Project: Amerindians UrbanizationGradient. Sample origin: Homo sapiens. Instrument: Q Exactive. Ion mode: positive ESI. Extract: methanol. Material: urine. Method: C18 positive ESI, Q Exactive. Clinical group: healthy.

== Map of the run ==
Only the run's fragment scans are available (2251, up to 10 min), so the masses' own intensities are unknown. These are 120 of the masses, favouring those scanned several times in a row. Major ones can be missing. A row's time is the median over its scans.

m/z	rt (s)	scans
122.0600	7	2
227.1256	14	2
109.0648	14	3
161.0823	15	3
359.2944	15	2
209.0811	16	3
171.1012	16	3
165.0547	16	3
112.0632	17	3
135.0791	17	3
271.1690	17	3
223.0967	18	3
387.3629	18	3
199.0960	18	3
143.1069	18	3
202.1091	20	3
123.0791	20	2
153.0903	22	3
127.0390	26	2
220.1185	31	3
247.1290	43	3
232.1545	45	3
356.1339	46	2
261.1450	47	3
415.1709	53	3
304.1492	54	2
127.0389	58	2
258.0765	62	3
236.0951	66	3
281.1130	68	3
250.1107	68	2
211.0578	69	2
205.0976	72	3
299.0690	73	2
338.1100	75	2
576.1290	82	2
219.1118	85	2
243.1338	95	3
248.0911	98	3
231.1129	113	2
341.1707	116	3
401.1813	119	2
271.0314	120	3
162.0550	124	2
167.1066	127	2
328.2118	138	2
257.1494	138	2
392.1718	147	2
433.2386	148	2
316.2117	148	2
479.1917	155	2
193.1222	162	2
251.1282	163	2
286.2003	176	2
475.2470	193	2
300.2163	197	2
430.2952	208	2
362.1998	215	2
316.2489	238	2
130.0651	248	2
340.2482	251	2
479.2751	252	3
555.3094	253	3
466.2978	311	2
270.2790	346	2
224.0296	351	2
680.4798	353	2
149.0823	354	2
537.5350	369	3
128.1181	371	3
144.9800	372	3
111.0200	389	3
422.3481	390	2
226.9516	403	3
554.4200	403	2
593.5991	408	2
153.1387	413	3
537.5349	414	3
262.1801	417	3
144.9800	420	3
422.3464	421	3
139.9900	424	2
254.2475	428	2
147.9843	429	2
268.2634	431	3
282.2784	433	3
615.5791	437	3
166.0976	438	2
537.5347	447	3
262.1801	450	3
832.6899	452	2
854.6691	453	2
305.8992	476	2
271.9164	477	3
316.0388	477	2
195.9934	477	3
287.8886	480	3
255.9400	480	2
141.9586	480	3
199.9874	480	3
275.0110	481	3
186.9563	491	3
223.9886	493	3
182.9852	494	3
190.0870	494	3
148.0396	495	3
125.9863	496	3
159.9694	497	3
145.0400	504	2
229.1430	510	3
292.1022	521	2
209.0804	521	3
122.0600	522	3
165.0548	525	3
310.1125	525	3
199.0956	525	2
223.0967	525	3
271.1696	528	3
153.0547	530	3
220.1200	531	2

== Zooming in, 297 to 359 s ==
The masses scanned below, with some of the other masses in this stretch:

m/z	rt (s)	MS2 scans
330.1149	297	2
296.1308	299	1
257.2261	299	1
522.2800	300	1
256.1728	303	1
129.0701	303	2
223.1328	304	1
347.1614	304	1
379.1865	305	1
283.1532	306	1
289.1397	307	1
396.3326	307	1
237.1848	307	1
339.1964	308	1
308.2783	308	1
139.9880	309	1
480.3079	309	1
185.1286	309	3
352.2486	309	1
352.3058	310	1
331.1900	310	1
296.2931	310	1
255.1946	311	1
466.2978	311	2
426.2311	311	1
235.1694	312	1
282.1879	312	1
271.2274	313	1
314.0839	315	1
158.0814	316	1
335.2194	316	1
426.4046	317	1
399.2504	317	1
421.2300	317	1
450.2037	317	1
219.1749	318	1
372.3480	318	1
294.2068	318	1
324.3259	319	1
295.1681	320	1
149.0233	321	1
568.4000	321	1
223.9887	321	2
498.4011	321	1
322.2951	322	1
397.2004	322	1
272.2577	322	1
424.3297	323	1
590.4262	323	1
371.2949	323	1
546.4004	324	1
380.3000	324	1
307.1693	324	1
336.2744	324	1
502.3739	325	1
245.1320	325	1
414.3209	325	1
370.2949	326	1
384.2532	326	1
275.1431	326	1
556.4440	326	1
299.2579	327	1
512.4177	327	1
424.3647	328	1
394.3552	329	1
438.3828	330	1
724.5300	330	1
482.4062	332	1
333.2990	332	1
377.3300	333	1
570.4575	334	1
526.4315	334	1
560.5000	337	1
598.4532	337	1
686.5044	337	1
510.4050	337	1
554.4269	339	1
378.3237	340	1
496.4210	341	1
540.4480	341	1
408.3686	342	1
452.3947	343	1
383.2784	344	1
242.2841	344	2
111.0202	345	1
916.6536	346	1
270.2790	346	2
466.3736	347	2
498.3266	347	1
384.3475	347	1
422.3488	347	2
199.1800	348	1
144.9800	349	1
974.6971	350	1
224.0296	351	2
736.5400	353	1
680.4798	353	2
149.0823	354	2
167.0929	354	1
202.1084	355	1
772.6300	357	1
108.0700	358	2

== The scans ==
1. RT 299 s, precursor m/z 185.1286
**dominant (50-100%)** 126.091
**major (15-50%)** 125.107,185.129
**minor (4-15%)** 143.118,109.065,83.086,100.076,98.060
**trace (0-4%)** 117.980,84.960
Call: Composition C9H17N2O2+; not identified further. Confidence 1.00.
Annotated peaks: 185.129 = C9H17N2O2+ (precursor) | 143.118 = C7H15N2O+ (C2H2O lost) | 126.091 = C7H12NO+ (C2H5NO lost) | 125.107 = C7H13N2+ (C2H4O2 lost) | 109.065 = C7H9O+ (C2H8N2O lost) | 100.076 = C5H10NO+ (C4H7NO lost) | 98.060 = C5H8NO+ (C4H9NO lost) | 83.086 = C6H11+

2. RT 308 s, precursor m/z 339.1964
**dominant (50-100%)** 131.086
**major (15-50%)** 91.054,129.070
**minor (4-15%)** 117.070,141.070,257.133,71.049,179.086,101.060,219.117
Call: Ion C22H27O3+, likely [M+H]+ of C22H26O3; structure open. Confidence 0.75.
Annotated peaks: 257.133 = C20H17+ | 219.117 = C17H15+ | 179.086 = C14H11+ | 141.070 = C11H9+ | 131.086 = C10H11+ | 129.070 = C10H9+ | 117.070 = C9H9+ | 101.060 = C5H9O2+ | 91.054 = C7H7+ | 71.049 = C4H7O+

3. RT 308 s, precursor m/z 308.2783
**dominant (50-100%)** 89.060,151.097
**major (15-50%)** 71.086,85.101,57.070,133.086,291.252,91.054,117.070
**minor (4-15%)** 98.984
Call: Ion C16H38NO4+, likely [M+NH4]+ of C16H34O4; structure open. Confidence 0.93. Class: Organooxygen compounds.
Ranked candidates for C16H34O4 [M+NH4]+: 0.49 2-[2-(2-decoxyethoxy)ethoxy]ethanol, CCCCCCCCCCOCCOCCOCCO | 0.14 2-[2-[2-(8-methylnonoxy)ethoxy]ethoxy]ethanol, CC(C)CCCCCCCOCCOCCOCCO | 0.06 2-[2-[2-(3-methylnonoxy)ethoxy]ethoxy]ethanol, CCCCCCC(C)CCOCCOCCOCCO | 0.04 2-[2-[2-(7-methylnonoxy)ethoxy]ethoxy]ethanol, CCC(C)CCCCCCOCCOCCOCCO | 0.27 other
Annotated peaks: 291.252 = C16H35O4+ (NH3 lost) | 151.097 = C6H15O4+ | 91.054 = C7H7+ | 85.101 = C6H13+ | 71.086 = C5H11+ | 57.070 = C4H9+

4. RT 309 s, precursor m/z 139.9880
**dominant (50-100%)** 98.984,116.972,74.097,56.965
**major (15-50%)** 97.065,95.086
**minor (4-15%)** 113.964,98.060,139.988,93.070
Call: Reads as inorganic or metal-containing ion. This scan alone may not settle the call. Confidence 0.78.

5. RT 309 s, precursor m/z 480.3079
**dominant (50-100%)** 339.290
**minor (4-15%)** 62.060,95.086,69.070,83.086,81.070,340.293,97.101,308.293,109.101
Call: lysophosphatidylethanolamine; LPE 18:1; C23H46NO7P; [M+H]+.
Annotated peaks: 339.290 = C21H39O3+ | 308.293 = C20H38NO+ | 109.101 = C8H13+ | 97.101 = C7H13+ | 95.086 = C7H11+ | 83.086 = C6H11+ | 81.070 = C6H9+ | 69.070 = C5H9+ | 62.060 = C2H8NO+

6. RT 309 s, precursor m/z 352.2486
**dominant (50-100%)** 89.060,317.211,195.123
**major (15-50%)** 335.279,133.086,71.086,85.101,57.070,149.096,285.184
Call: Tentative composition C20H34NO4+. Confidence 0.68.
Annotated peaks: 317.211 = C20H29O3+ (H2O + NH3 lost) | 285.184 = C19H25O2+ | 149.096 = C10H13O+ | 85.101 = C6H13+ | 71.086 = C5H11+ | 57.070 = C4H9+

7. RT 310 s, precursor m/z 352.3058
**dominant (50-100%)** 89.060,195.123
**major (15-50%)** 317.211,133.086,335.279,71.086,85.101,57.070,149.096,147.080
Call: [M+NH4]+ of C18H38O5; a weak lead is 2-[2-[2-(2-decoxyethoxy)ethoxy]ethoxy]ethanol, CCCCCCCCCCOCCOCCOCCOCCO or something close to it. Confidence 0.50. Class: Organooxygen compounds.
Ranked candidates for C18H38O5 [M+NH4]+: 0.20 2-[2-[2-(2-decoxyethoxy)ethoxy]ethoxy]ethanol, CCCCCCCCCCOCCOCCOCCOCCO | 0.07 2-[2-[2-[2-(8-methylnonoxy)ethoxy]ethoxy]ethoxy]ethanol, CC(C)CCCCCCCOCCOCCOCCOCCO | 0.05 2-[2-[2-[2-(3-methylnonoxy)ethoxy]ethoxy]ethoxy]ethanol, CCCCCCC(C)CCOCCOCCOCCOCCO | 0.03 2-[2-[2-[2-(7-methylnonoxy)ethoxy]ethoxy]ethoxy]ethanol, CCC(C)CCCCCCOCCOCCOCCOCCO | 0.65 other
Annotated peaks: 335.279 = C18H39O5+ (NH3 lost) | 195.123 = C8H19O5+ | 149.096 = C10H13O+ | 85.101 = C6H13+ | 71.086 = C5H11+ | 57.070 = C4H9+

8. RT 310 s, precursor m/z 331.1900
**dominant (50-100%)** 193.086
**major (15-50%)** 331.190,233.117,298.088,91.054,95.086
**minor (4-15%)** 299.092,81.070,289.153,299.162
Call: Composition C20H27O4+; not identified further. Confidence 0.99.
Annotated peaks: 331.190 = C20H27O4+ (precursor) | 233.117 = C14H17O3+ (C6H10O lost) | 193.086 = C11H13O3+ | 95.086 = C7H11+ | 91.054 = C7H7+ | 81.070 = C6H9+

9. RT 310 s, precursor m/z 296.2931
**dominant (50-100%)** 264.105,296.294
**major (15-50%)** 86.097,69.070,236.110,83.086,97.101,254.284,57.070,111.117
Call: Tentative composition C19H38NO+. This scan alone may not settle the call. Confidence 0.84.
Annotated peaks: 296.294 = C19H38NO+ (precursor) | 254.284 = C17H36N+ (C2H2O lost) | 111.117 = C8H15+ | 97.101 = C7H13+ | 86.097 = C5H12N+ | 83.086 = C6H11+ | 69.070 = C5H9+ | 57.070 = C4H9+

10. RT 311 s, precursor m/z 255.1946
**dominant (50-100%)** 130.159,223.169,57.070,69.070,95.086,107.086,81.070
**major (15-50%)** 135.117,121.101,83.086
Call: Composition C15H27O3+; not identified further. Confidence 0.98.
Annotated peaks: 223.169 = C14H23O2+ (CH4O lost) | 135.117 = C10H15+ | 121.101 = C9H13+ | 107.086 = C8H11+ | 95.086 = C7H11+ | 83.086 = C6H11+ | 81.070 = C6H9+ | 69.070 = C5H9+ | 57.070 = C4H9+

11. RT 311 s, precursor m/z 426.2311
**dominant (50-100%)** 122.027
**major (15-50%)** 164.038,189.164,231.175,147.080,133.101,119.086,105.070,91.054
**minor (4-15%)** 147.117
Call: Formula candidates: C22H36NO5S+ 0.86. Under C22H36NO5S+: assigned ions: 231.175 C16H23O+, 189.164 C14H21+, 164.038 C5H10NO3S+, 147.117 C11H15+, 147.080 C10H11O+, 133.101 C10H13+, 122.027 C3H8NO2S+, 119.086 C9H11+, 105.070 C8H9+, 91.054 C7H7+. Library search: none.

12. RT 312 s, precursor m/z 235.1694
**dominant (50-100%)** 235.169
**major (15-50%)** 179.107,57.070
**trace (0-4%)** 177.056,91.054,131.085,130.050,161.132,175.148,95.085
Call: [M+H]+ of C15H22O2; a weak lead is 3,5-Ditert-butyl-4-hydroxybenzaldehyde, CC(C)(C)c1cc(C=O)cc(C(C)(C)C)c1O or something close to it. Confidence 0.56.
Ranked candidates for C15H22O2 [M+H]+: 0.43 3,5-Ditert-butyl-4-hydroxybenzaldehyde, CC(C)(C)c1cc(C=O)cc(C(C)(C)C)c1O | 0.06 3,5-Di-tert-butylsalicylaldehyde, CC(C)(C)c1cc(C=O)c(O)c(C(C)(C)C)c1 | 0.51 other
Annotated peaks: 235.169 = C15H23O2+ (precursor) | 179.107 = C11H15O2+ (C4H8 lost) | 175.148 = C13H19+ (C2H4O2 lost) | 161.132 = C12H17+ (C3H6O2 lost) | 131.085 = C10H11+ | 95.085 = C7H11+ | 91.054 = C7H7+ | 57.070 = C4H9+

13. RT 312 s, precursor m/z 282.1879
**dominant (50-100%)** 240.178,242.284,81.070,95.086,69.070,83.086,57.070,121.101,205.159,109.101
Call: Losses from the precursor: C2H2O to 240.178. Small ions: 121.101 C9H13+, 109.101 C8H13+, 95.086 C7H11+, 83.086 C6H11+, 81.070 C6H9+, 69.070 C5H9+, 57.070 C4H9+. No formula scored well. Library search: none.

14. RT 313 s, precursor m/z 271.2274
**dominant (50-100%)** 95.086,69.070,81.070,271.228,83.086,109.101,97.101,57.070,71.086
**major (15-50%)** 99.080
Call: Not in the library, but it fragments like FA 18:2;O offset by -26.0157 = -C2H2. That gives C16H30O3 ([M+H]+). Most simply C2H2 fewer, position undetermined. Treat the relationship as a lead only.
Annotated peaks: 271.228 = C16H31O3+ (precursor) | 109.101 = C8H13+ | 99.080 = C6H11O+ | 97.101 = C7H13+ | 95.086 = C7H11+ | 83.086 = C6H11+ | 81.070 = C6H9+ | 71.086 = C5H11+ | 69.070 = C5H9+ | 57.070 = C4H9+

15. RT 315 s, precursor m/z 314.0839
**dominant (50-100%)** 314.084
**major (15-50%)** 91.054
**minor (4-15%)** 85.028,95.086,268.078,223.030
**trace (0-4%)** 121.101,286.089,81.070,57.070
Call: Losses from the precursor: CO to 286.089, CH2O2 to 268.078. Formula candidates: C17H16NO3S+ 0.61; C11H17NNaO8+ 0.22. Under C17H16NO3S+: fragments: 286.089 C16H16NO2S+, 268.078 C16H14NOS+, 95.086 C7H11+, 91.054 C7H7+, 85.028 C4H5O2+, 81.070 C6H9+, 57.070 C4H9+. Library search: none.

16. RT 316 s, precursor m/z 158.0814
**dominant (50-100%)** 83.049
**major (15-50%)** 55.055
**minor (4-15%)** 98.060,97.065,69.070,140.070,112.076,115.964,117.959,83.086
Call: Ion C7H12NO3+, likely [M+H]+ of C7H11NO3; structure open. Confidence 0.85.
Annotated peaks: 140.070 = C7H10NO2+ (H2O lost) | 112.076 = C6H10NO+ (CH2O2 lost) | 98.060 = C5H8NO+ (C2H4O2 lost) | 97.065 = C6H9O+ (CH3NO2 lost) | 83.086 = C6H11+ (CHNO3 lost) | 83.049 = C5H7O+ (C2H5NO2 lost) | 69.070 = C5H9+ (C2H3NO3 lost) | 55.055 = C4H7+

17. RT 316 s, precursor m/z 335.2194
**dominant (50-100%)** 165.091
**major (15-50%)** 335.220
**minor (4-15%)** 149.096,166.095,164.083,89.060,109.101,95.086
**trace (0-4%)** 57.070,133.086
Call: Ion C20H31O4+, likely [M+H]+ of C20H30O4; structure open. Confidence 0.97. Class: Benzopyrans.
Ranked candidates for C20H30O4 [M+H]+: 0.35 COC(=O)C(C)CCCC1(C)CCc2c(C)c(O)c(C)c(C)c2O1 | 0.04 CCCCCCOC(=O)C1(C)CCc2c(C)c(O)c(C)c(C)c2O1 | 0.61 other
Annotated peaks: 335.220 = C20H31O4+ (precursor) | 165.091 = C10H13O2+ | 149.096 = C10H13O+ | 109.101 = C8H13+ | 95.086 = C7H11+

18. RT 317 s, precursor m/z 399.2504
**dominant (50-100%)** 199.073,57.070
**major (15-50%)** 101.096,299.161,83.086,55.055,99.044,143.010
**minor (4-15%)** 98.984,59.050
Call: Tri(butoxyethyl)phosphate, CCCCOCCOP(=O)(OCCOCCCC)OCCOCCCC; C18H39O7P, [M+H]+. No standard was run. Confidence 0.97. Class: Organic phosphoric acids and derivatives.
Ranked candidates for C18H39O7P [M+H]+: 0.97 Tri(butoxyethyl)phosphate, CCCCOCCOP(=O)(OCCOCCCC)OCCOCCCC | 0.03 other
Annotated peaks: 299.161 = C12H28O6P+ | 199.073 = C6H16O5P+ | 143.010 = C2H8O5P+ | 101.096 = C6H13O+ | 99.044 = C5H7O2+ | 98.984 = H4O4P+ | 83.086 = C6H11+ | 59.050 = C3H7O+ | 57.070 = C4H9+ | 55.055 = C4H7+

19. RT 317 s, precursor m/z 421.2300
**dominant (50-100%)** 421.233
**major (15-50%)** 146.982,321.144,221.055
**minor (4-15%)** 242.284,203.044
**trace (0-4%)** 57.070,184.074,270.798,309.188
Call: Ion C18H39NaO7P+, likely [M+Na]+ of C18H39O7P; structure open. Confidence 0.97. Class: Organic phosphoric acids and derivatives.
Ranked candidates for C18H39O7P [M+Na]+: 0.17 Tri(butoxyethyl)phosphate, CCCCOCCOP(=O)(OCCOCCCC)OCCOCCCC | 0.83 other
Annotated peaks: 421.233 = C18H39NaO7P+ (precursor) | 321.144 = C12H27NaO6P+ | 221.055 = C6H15NaO5P+ | 203.044 = C6H13NaO4P+ | 146.982 = C2H5NaO4P+ | 57.070 = C4H9+

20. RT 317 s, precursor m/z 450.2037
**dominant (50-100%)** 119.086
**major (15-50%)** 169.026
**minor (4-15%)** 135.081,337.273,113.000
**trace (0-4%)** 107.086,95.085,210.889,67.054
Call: Small ions: 135.081 C9H11O+, 119.086 C9H11+. Formula candidates: C23H33NO6P+ 0.44. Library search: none.

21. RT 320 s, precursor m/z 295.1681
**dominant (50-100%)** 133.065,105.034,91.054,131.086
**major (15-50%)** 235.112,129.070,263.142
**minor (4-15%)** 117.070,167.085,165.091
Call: Ion C20H23O2+, likely [M+H]+ of C20H22O2; structure open. Confidence 0.92.
Annotated peaks: 263.142 = C19H19O+ (CH4O lost) | 235.112 = C17H15O+ (C3H8O lost) | 167.085 = C13H11+ | 165.091 = C10H13O2+ | 133.065 = C9H9O+ | 131.086 = C10H11+ | 129.070 = C10H9+ | 117.070 = C9H9+ | 105.034 = C7H5O+ | 91.054 = C7H7+

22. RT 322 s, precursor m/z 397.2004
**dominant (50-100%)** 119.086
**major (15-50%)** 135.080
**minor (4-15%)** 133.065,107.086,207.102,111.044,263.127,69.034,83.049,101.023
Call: Composition C24H29O5+; not identified further. Confidence 0.96.
Ranked candidates for C24H30O6 [M+H-H2O]+: 0.21 Dimethyldibenzylidene sorbitol, Cc1ccc(C2OC3COC(c4ccc(C)c(C)c4)OC3C(C(O)CO)O2)cc1C | 0.07 Cc1ccc(C)c(C2OC3COC(c4cc(C)ccc4C)OC3C(C(O)CO)O2)c1 | 0.72 other
Annotated peaks: 263.127 = C15H19O4+ | 207.102 = C12H15O3+ | 135.080 = C9H11O+ | 133.065 = C9H9O+ | 119.086 = C9H11+ | 111.044 = C6H7O2+ | 107.086 = C8H11+ | 101.023 = C4H5O3+ | 83.049 = C5H7O+ | 69.034 = C4H5O+

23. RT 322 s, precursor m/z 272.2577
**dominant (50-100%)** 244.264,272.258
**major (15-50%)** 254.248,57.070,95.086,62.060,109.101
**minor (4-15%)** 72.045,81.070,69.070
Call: Composition C16H34NO2+; not identified further. Confidence 0.97.
Annotated peaks: 272.258 = C16H34NO2+ (precursor) | 254.248 = C16H32NO+ (H2O lost) | 244.264 = C15H34NO+ (CO lost) | 109.101 = C8H13+ | 95.086 = C7H11+ | 81.070 = C6H9+ | 72.045 = C3H6NO+ | 69.070 = C5H9+ | 62.060 = C2H8NO+ | 57.070 = C4H9+

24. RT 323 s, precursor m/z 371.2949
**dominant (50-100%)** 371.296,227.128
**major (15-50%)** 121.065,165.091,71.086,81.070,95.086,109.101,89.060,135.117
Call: Composition C25H39O2+; not identified further. This scan alone may not settle the call. Confidence 0.95.
Annotated peaks: 371.296 = C25H39O2+ (precursor) | 165.091 = C10H13O2+ | 135.117 = C10H15+ | 121.065 = C8H9O+ | 109.101 = C8H13+ | 95.086 = C7H11+ | 81.070 = C6H9+ | 71.086 = C5H11+

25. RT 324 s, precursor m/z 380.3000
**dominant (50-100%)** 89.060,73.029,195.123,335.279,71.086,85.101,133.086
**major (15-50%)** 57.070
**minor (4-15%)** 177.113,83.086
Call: Ion C19H42NO6+, likely [M+NH4]+ of C19H38O6; structure open. Confidence 0.98. Class: Carboxylic acids and derivatives.
Ranked candidates for C19H38O6 [M+NH4]+: 0.18 CCCCCCCCCCOCCOCCOCCOCCOC=O (in silico) | 0.82 other
Annotated peaks: 335.279 = C18H39O5+ (CH3NO lost) | 195.123 = C8H19O5+ | 177.113 = C8H17O4+ | 133.086 = C6H13O3+ | 89.060 = C4H9O2+ | 85.101 = C6H13+ | 83.086 = C6H11+ | 73.029 = C3H5O2+ | 71.086 = C5H11+ | 57.070 = C4H9+

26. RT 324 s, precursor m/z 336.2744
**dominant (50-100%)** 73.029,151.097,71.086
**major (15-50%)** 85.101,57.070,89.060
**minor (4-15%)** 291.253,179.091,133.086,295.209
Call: Ion C17H38NO5+, likely [M+NH4]+ of C17H34O5; structure open. Confidence 0.99.
Ranked candidates for C17H34O5 [M+NH4]+: 0.19 CCCCCCCCCCOCCOCCOCCOC=O (in silico) | 0.81 other
Annotated peaks: 291.253 = C16H35O4+ (CH3NO lost) | 179.091 = C7H15O5+ | 151.097 = C6H15O4+ | 85.101 = C6H13+ | 73.029 = C3H5O2+ | 71.086 = C5H11+ | 57.070 = C4H9+

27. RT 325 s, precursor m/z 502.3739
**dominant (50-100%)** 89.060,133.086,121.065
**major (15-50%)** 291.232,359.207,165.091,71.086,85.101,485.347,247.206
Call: Composition C27H52NO7+; not identified further. Confidence 1.00.
Annotated peaks: 485.347 = C27H49O7+ (NH3 lost) | 359.207 = C18H31O7+ | 247.206 = C17H27O+ | 165.091 = C10H13O2+ | 121.065 = C8H9O+ | 85.101 = C6H13+ | 71.086 = C5H11+

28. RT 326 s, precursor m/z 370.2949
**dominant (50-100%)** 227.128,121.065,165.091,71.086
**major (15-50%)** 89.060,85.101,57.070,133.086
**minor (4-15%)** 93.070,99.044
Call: Ion C21H40NO4+, likely [M+NH4]+ of C21H36O4; structure open. Confidence 0.96. Class: Phenol ethers.
Annotated peaks: 227.128 = C12H19O4+ | 165.091 = C10H13O2+ | 121.065 = C8H9O+ | 99.044 = C5H7O2+ | 93.070 = C7H9+ | 85.101 = C6H13+ | 71.086 = C5H11+ | 57.070 = C4H9+

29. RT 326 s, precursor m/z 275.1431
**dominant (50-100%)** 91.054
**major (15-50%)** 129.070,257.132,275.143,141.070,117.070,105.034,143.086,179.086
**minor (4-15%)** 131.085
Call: Composition C20H19O+; not identified further. Confidence 1.00.
Annotated peaks: 275.143 = C20H19O+ (precursor) | 257.132 = C20H17+ (H2O lost) | 179.086 = C14H11+ (C6H8O lost) | 143.086 = C11H11+ | 141.070 = C11H9+ | 131.085 = C10H11+ | 129.070 = C10H9+ | 117.070 = C9H9+ | 105.034 = C7H5O+ | 91.054 = C7H7+

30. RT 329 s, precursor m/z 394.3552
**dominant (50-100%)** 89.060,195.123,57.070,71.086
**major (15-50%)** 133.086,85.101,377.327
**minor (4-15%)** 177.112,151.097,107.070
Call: Ion C21H48NO5+, likely [M+NH4]+ of C21H44O5; structure open. Confidence 0.99. Class: Organooxygen compounds.
Annotated peaks: 377.327 = C21H45O5+ (NH3 lost) | 195.123 = C8H19O5+ | 151.097 = C6H15O4+ | 107.070 = C4H11O3+ | 85.101 = C6H13+ | 71.086 = C5H11+ | 57.070 = C4H9+

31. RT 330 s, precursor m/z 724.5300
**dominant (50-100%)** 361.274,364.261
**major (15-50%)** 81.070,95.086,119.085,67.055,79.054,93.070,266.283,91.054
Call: Composition C41H75NO7P+; not identified further. Confidence 1.00.
Annotated peaks: 364.261 = C18H39NO4P+ | 361.274 = C23H37O3+ | 266.283 = C18H36N+ | 119.085 = C9H11+ | 95.086 = C7H11+ | 93.070 = C7H9+ | 91.054 = C7H7+ | 81.070 = C6H9+ | 79.054 = C6H7+ | 67.055 = C5H7+

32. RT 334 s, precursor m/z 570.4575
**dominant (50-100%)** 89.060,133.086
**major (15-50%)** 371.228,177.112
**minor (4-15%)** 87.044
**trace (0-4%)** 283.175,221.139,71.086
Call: Ion C29H64NO9+, likely [M+NH4]+ of C29H60O9; structure open. Confidence 0.96. Class: Organooxygen compounds.
Ranked candidates for C29H60O9 [M+NH4]+: 0.26 CCCCCCCCCCCC(C)OCCOCCOCCOCCOCCOCCOCCOCCO | 0.14 CCCCCCCCCCCCCOCCOCCOCCOCCOCCOCCOCCOCCO | 0.04 CCCCCCCCCCC(CC)OCCOCCOCCOCCOCCOCCOCCOCCO (in silico) | 0.03 CCCCCCC(CCCCCC)OCCOCCOCCOCCOCCOCCOCCOCCO (in silico) | 0.53 other
Annotated peaks: 371.228 = C16H35O9+ | 177.112 = C8H17O4+ | 133.086 = C6H13O3+ | 89.060 = C4H9O2+ | 87.044 = C4H7O2+

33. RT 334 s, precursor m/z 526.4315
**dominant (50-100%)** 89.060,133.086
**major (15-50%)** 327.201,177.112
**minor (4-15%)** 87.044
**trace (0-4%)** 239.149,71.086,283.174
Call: Ion C27H60NO8+, likely [M+NH4]+ of C27H56O8; structure open. Confidence 0.99.
Ranked candidates for C27H56O8 [M+NH4]+: 0.19 CCCCCCCCCCCCCOCCOCCOCCOCCOCCOCCOCCO | 0.10 CCCCCCCCCCCC(C)OCCOCCOCCOCCOCCOCCOCCO (in silico) | 0.71 other
Annotated peaks: 327.201 = C14H31O8+ | 87.044 = C4H7O2+

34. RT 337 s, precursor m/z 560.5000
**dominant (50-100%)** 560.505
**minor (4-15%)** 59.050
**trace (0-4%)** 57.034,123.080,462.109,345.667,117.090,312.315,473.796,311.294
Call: Small ions: 59.050 C3H7O+, 57.034 C3H5O+. Formula candidates: C31H66N3O5+ 0.12. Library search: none.

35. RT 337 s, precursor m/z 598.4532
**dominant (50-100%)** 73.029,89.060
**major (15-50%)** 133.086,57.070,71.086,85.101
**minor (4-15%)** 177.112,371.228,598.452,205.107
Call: Ion C30H64NO10+, likely [M+NH4]+ of C30H60O10; structure open. Confidence 0.99.
Ranked candidates for C30H60O10 [M+NH4]+: 0.18 CCCCCCCCCCCCCOCCOCCOCCOCCOCCOCCOCCOCCOC=O (in silico) | 0.04 CCCCCCCCCCCCCOCCOCCOCCOCCOCCOCCOCCOCCC(=O)O | 0.78 other
Annotated peaks: 598.452 = C30H64NO10+ (precursor) | 371.228 = C16H35O9+ | 205.107 = C9H17O5+ | 177.112 = C8H17O4+ | 133.086 = C6H13O3+ | 89.060 = C4H9O2+ | 85.101 = C6H13+ | 73.029 = C3H5O2+ | 71.086 = C5H11+ | 57.070 = C4H9+

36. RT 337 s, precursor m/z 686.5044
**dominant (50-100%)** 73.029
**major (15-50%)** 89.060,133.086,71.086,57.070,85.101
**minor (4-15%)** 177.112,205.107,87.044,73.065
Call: Ion C34H72NO12+, likely [M+NH4]+ of C34H68O12; structure open. Confidence 0.99. Class: Carboxylic acids and derivatives.
Ranked candidates for C34H68O12 [M+NH4]+: 0.17 CCCCCCCCCCCCCOCCOCCOCCOCCOCCOCCOCCOCCOCCOCCC(=O)O | 0.12 CCCCCCCCCCCCCOCCOCCOCCOCCOCCOCCOCCOCCOCCOCCOC=O (in silico) | 0.71 other
Annotated peaks: 205.107 = C9H17O5+ | 177.112 = C8H17O4+ | 133.086 = C6H13O3+ | 89.060 = C4H9O2+ | 87.044 = C4H7O2+ | 85.101 = C6H13+ | 73.065 = C4H9O+ | 73.029 = C3H5O2+ | 71.086 = C5H11+ | 57.070 = C4H9+

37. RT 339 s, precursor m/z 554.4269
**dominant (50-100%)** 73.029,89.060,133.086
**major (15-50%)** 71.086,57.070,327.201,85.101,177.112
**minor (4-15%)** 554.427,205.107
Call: Ion C28H60NO9+, likely [M+NH4]+ of C28H56O9; structure open. Confidence 0.97.
Ranked candidates for C28H56O9 [M+NH4]+: 0.15 CCCCCCCCCCCCCC(=O)OCCOCCOCCOCCOCCOCCOCCO | 0.85 other
Annotated peaks: 554.427 = C28H60NO9+ (precursor) | 327.201 = C14H31O8+ | 205.107 = C9H17O5+ | 177.112 = C8H17O4+ | 133.086 = C6H13O3+ | 89.060 = C4H9O2+ | 85.101 = C6H13+ | 73.029 = C3H5O2+ | 71.086 = C5H11+ | 57.070 = C4H9+

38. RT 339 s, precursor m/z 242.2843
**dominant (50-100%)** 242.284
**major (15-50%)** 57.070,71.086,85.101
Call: Composition C16H36N+; not identified further. May be an in-source fragment. Confidence 1.00.
Annotated peaks: 242.284 = C16H36N+ (precursor) | 85.101 = C6H13+ | 71.086 = C5H11+ | 57.070 = C4H9+

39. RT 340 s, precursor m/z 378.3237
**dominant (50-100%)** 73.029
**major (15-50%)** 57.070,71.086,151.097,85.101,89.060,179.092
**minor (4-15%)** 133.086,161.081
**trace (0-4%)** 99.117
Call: Ion C20H44NO5+, likely [M+NH4]+ of C20H40O5; structure open. Confidence 0.97.
Ranked candidates for C20H40O5 [M+NH4]+: 0.17 CCCCCCCCCCCCCOCCOCCOCCOC=O (in silico) | 0.83 other
Annotated peaks: 179.092 = C7H15O5+ | 161.081 = C7H13O4+ | 151.097 = C6H15O4+ | 85.101 = C6H13+ | 73.029 = C3H5O2+ | 71.086 = C5H11+ | 57.070 = C4H9+

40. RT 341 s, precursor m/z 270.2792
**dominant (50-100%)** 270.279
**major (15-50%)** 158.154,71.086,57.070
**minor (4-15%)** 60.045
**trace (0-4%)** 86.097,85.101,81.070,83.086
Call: Ion C17H36NO+, likely [M+H]+ of C17H35NO; structure open. Confidence 0.95.
Ranked candidates for C17H35NO [M+H]+: 0.28 N,N-bis(2-ethylhexyl)formamide, CCCCC(CC)CN(C=O)CC(CC)CCCC | 0.06 N,N-dioctylformamide, CCCCCCCCN(C=O)CCCCCCCC | 0.04 N-octylnonanamide, CCCCCCCCNC(=O)CCCCCCCC | 0.62 other
Annotated peaks: 270.279 = C17H36NO+ (precursor) | 158.154 = C9H20NO+ | 86.097 = C5H12N+ | 85.101 = C6H13+ | 81.070 = C6H9+ | 71.086 = C5H11+ | 60.045 = C2H6NO+ | 57.070 = C4H9+

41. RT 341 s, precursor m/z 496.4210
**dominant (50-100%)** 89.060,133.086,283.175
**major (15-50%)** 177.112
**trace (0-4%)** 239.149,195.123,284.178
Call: Ion C26H58NO7+, likely [M+NH4]+ of C26H54O7; structure open. Confidence 0.92. Class: Organooxygen compounds.
Annotated peaks: 283.175 = C12H27O7+

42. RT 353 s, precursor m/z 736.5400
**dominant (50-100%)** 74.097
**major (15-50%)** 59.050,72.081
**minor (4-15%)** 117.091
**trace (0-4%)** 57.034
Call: Small ions: 74.097 C4H12N+, 72.081 C4H10N+, 59.050 C3H7O+. No formula scored well. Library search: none.

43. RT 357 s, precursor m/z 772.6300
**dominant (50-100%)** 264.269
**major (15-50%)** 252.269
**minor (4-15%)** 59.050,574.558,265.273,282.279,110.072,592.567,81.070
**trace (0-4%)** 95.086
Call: Ion C44H86NO9+, likely [M+H]+ of C44H85NO9; structure open. Confidence 0.97.
Annotated peaks: 592.567 = C38H74NO3+ | 574.558 = C38H72NO2+ | 282.279 = C18H36NO+ | 264.269 = C18H34N+ | 252.269 = C17H34N+ | 81.070 = C6H9+ | 59.050 = C3H7O+

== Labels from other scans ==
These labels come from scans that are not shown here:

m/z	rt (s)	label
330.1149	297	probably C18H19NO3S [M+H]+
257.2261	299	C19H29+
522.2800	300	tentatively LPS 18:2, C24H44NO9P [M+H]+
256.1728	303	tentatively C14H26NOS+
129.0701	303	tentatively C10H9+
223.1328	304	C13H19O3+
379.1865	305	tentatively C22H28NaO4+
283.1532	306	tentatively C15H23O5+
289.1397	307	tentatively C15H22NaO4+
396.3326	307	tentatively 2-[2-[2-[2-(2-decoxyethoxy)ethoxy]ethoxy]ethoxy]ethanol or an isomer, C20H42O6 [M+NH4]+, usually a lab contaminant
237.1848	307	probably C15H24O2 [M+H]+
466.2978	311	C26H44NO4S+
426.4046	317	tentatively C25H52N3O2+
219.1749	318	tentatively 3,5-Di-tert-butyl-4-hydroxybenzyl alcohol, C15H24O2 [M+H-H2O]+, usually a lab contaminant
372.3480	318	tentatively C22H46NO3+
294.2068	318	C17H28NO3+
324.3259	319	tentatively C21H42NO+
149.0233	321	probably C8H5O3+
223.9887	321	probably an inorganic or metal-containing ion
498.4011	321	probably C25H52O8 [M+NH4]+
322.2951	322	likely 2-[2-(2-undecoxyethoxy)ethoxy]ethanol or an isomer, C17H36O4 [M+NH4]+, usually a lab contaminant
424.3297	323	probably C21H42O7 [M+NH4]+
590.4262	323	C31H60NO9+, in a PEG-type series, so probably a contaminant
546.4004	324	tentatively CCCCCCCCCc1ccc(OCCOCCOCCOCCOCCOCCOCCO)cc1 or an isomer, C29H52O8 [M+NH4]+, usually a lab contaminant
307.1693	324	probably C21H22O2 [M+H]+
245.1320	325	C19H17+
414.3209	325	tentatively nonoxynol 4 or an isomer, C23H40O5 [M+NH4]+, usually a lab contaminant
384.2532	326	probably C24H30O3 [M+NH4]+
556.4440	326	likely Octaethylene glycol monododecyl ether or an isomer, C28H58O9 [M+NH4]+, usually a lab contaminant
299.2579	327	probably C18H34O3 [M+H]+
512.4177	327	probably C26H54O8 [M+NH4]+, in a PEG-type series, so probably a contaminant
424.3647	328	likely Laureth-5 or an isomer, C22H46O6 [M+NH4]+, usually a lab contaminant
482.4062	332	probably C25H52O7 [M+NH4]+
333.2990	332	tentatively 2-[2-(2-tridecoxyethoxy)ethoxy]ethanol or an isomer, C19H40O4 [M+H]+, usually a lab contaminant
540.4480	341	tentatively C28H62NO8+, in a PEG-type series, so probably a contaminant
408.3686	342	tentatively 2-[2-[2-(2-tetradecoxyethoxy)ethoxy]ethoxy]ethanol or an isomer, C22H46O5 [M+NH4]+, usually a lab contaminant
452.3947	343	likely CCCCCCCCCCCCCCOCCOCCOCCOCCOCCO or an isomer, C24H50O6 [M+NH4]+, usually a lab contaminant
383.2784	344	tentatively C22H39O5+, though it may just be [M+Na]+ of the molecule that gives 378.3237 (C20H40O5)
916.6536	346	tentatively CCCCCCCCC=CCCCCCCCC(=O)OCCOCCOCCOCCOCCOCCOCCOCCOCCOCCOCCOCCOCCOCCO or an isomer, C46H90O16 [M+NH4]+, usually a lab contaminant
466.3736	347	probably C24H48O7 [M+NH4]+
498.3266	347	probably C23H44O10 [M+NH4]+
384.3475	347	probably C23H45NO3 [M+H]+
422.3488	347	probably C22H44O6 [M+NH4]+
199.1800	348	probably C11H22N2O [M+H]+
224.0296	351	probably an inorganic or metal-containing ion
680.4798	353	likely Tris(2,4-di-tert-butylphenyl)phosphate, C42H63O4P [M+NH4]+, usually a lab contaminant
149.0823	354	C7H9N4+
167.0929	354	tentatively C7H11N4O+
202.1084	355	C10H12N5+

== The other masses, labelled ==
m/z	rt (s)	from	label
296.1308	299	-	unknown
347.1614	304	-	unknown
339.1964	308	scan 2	probably C22H26O3 [M+H]+
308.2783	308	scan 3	probably C16H34O4 [M+NH4]+
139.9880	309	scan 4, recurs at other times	probably an inorganic or metal-containing ion (perhaps background, or a peak's tail)
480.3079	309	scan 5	LPE 18:1, C23H46NO7P [M+H]+
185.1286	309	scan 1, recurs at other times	C9H17N2O2+ (perhaps background, or a peak's tail)
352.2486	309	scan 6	tentatively C20H34NO4+
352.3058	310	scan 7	tentatively 2-[2-[2-(2-decoxyethoxy)ethoxy]ethoxy]ethanol or an isomer, C18H38O5 [M+NH4]+, usually a lab contaminant
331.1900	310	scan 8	C20H27O4+
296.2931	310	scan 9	tentatively C19H38NO+
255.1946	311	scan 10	C15H27O3+
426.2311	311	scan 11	unknown
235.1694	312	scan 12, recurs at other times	tentatively 3,5-Ditert-butyl-4-hydroxybenzaldehyde or an isomer, C15H22O2 [M+H]+, usually a lab contaminant (perhaps background, or a peak's tail)
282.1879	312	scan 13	unknown
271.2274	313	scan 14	probably C16H30O3 [M+H]+
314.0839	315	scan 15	unknown
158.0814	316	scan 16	probably C7H11NO3 [M+H]+
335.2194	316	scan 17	probably C20H30O4 [M+H]+
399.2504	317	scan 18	Tri(butoxyethyl)phosphate, C18H39O7P [M+H]+, usually a lab contaminant
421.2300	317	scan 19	probably C18H39O7P [M+Na]+
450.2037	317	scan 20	unknown
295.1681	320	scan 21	probably C20H22O2 [M+H]+
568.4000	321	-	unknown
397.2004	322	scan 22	C24H29O5+
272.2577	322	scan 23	C16H34NO2+
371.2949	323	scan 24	probably C25H39O2+
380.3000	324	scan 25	probably C19H38O6 [M+NH4]+
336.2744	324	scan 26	probably C17H34O5 [M+NH4]+
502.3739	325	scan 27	C27H52NO7+, in a PEG-type series, so probably a contaminant
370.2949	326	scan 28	probably C21H36O4 [M+NH4]+, in a PEG-type series, so probably a contaminant
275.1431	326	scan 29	C20H19O+
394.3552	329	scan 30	probably C21H44O5 [M+NH4]+
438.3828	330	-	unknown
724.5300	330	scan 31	C41H75NO7P+
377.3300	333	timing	probably [M+H]+ of the molecule that gives 394.3552 (C21H44O5)
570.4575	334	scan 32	probably C29H60O9 [M+NH4]+
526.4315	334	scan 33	probably C27H56O8 [M+NH4]+
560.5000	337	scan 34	unknown
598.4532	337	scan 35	probably C30H60O10 [M+NH4]+
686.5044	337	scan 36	probably C34H68O12 [M+NH4]+
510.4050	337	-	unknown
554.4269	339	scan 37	probably C28H56O9 [M+NH4]+
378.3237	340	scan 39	probably C20H40O5 [M+NH4]+
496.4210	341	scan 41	probably C26H54O7 [M+NH4]+, in a PEG-type series, so probably a contaminant
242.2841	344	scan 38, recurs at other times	C16H36N+ (perhaps background, or a peak's tail)
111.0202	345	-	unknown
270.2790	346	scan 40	probably C17H35NO [M+H]+
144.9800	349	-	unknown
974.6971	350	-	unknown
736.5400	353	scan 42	unknown
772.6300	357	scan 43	probably C44H85NO9 [M+H]+
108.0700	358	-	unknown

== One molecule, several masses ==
- At 329 s, 2 masses probably come from one molecule, C21H44O5: 394.3552 [M+NH4]+ and 377.3300 [M+H]+.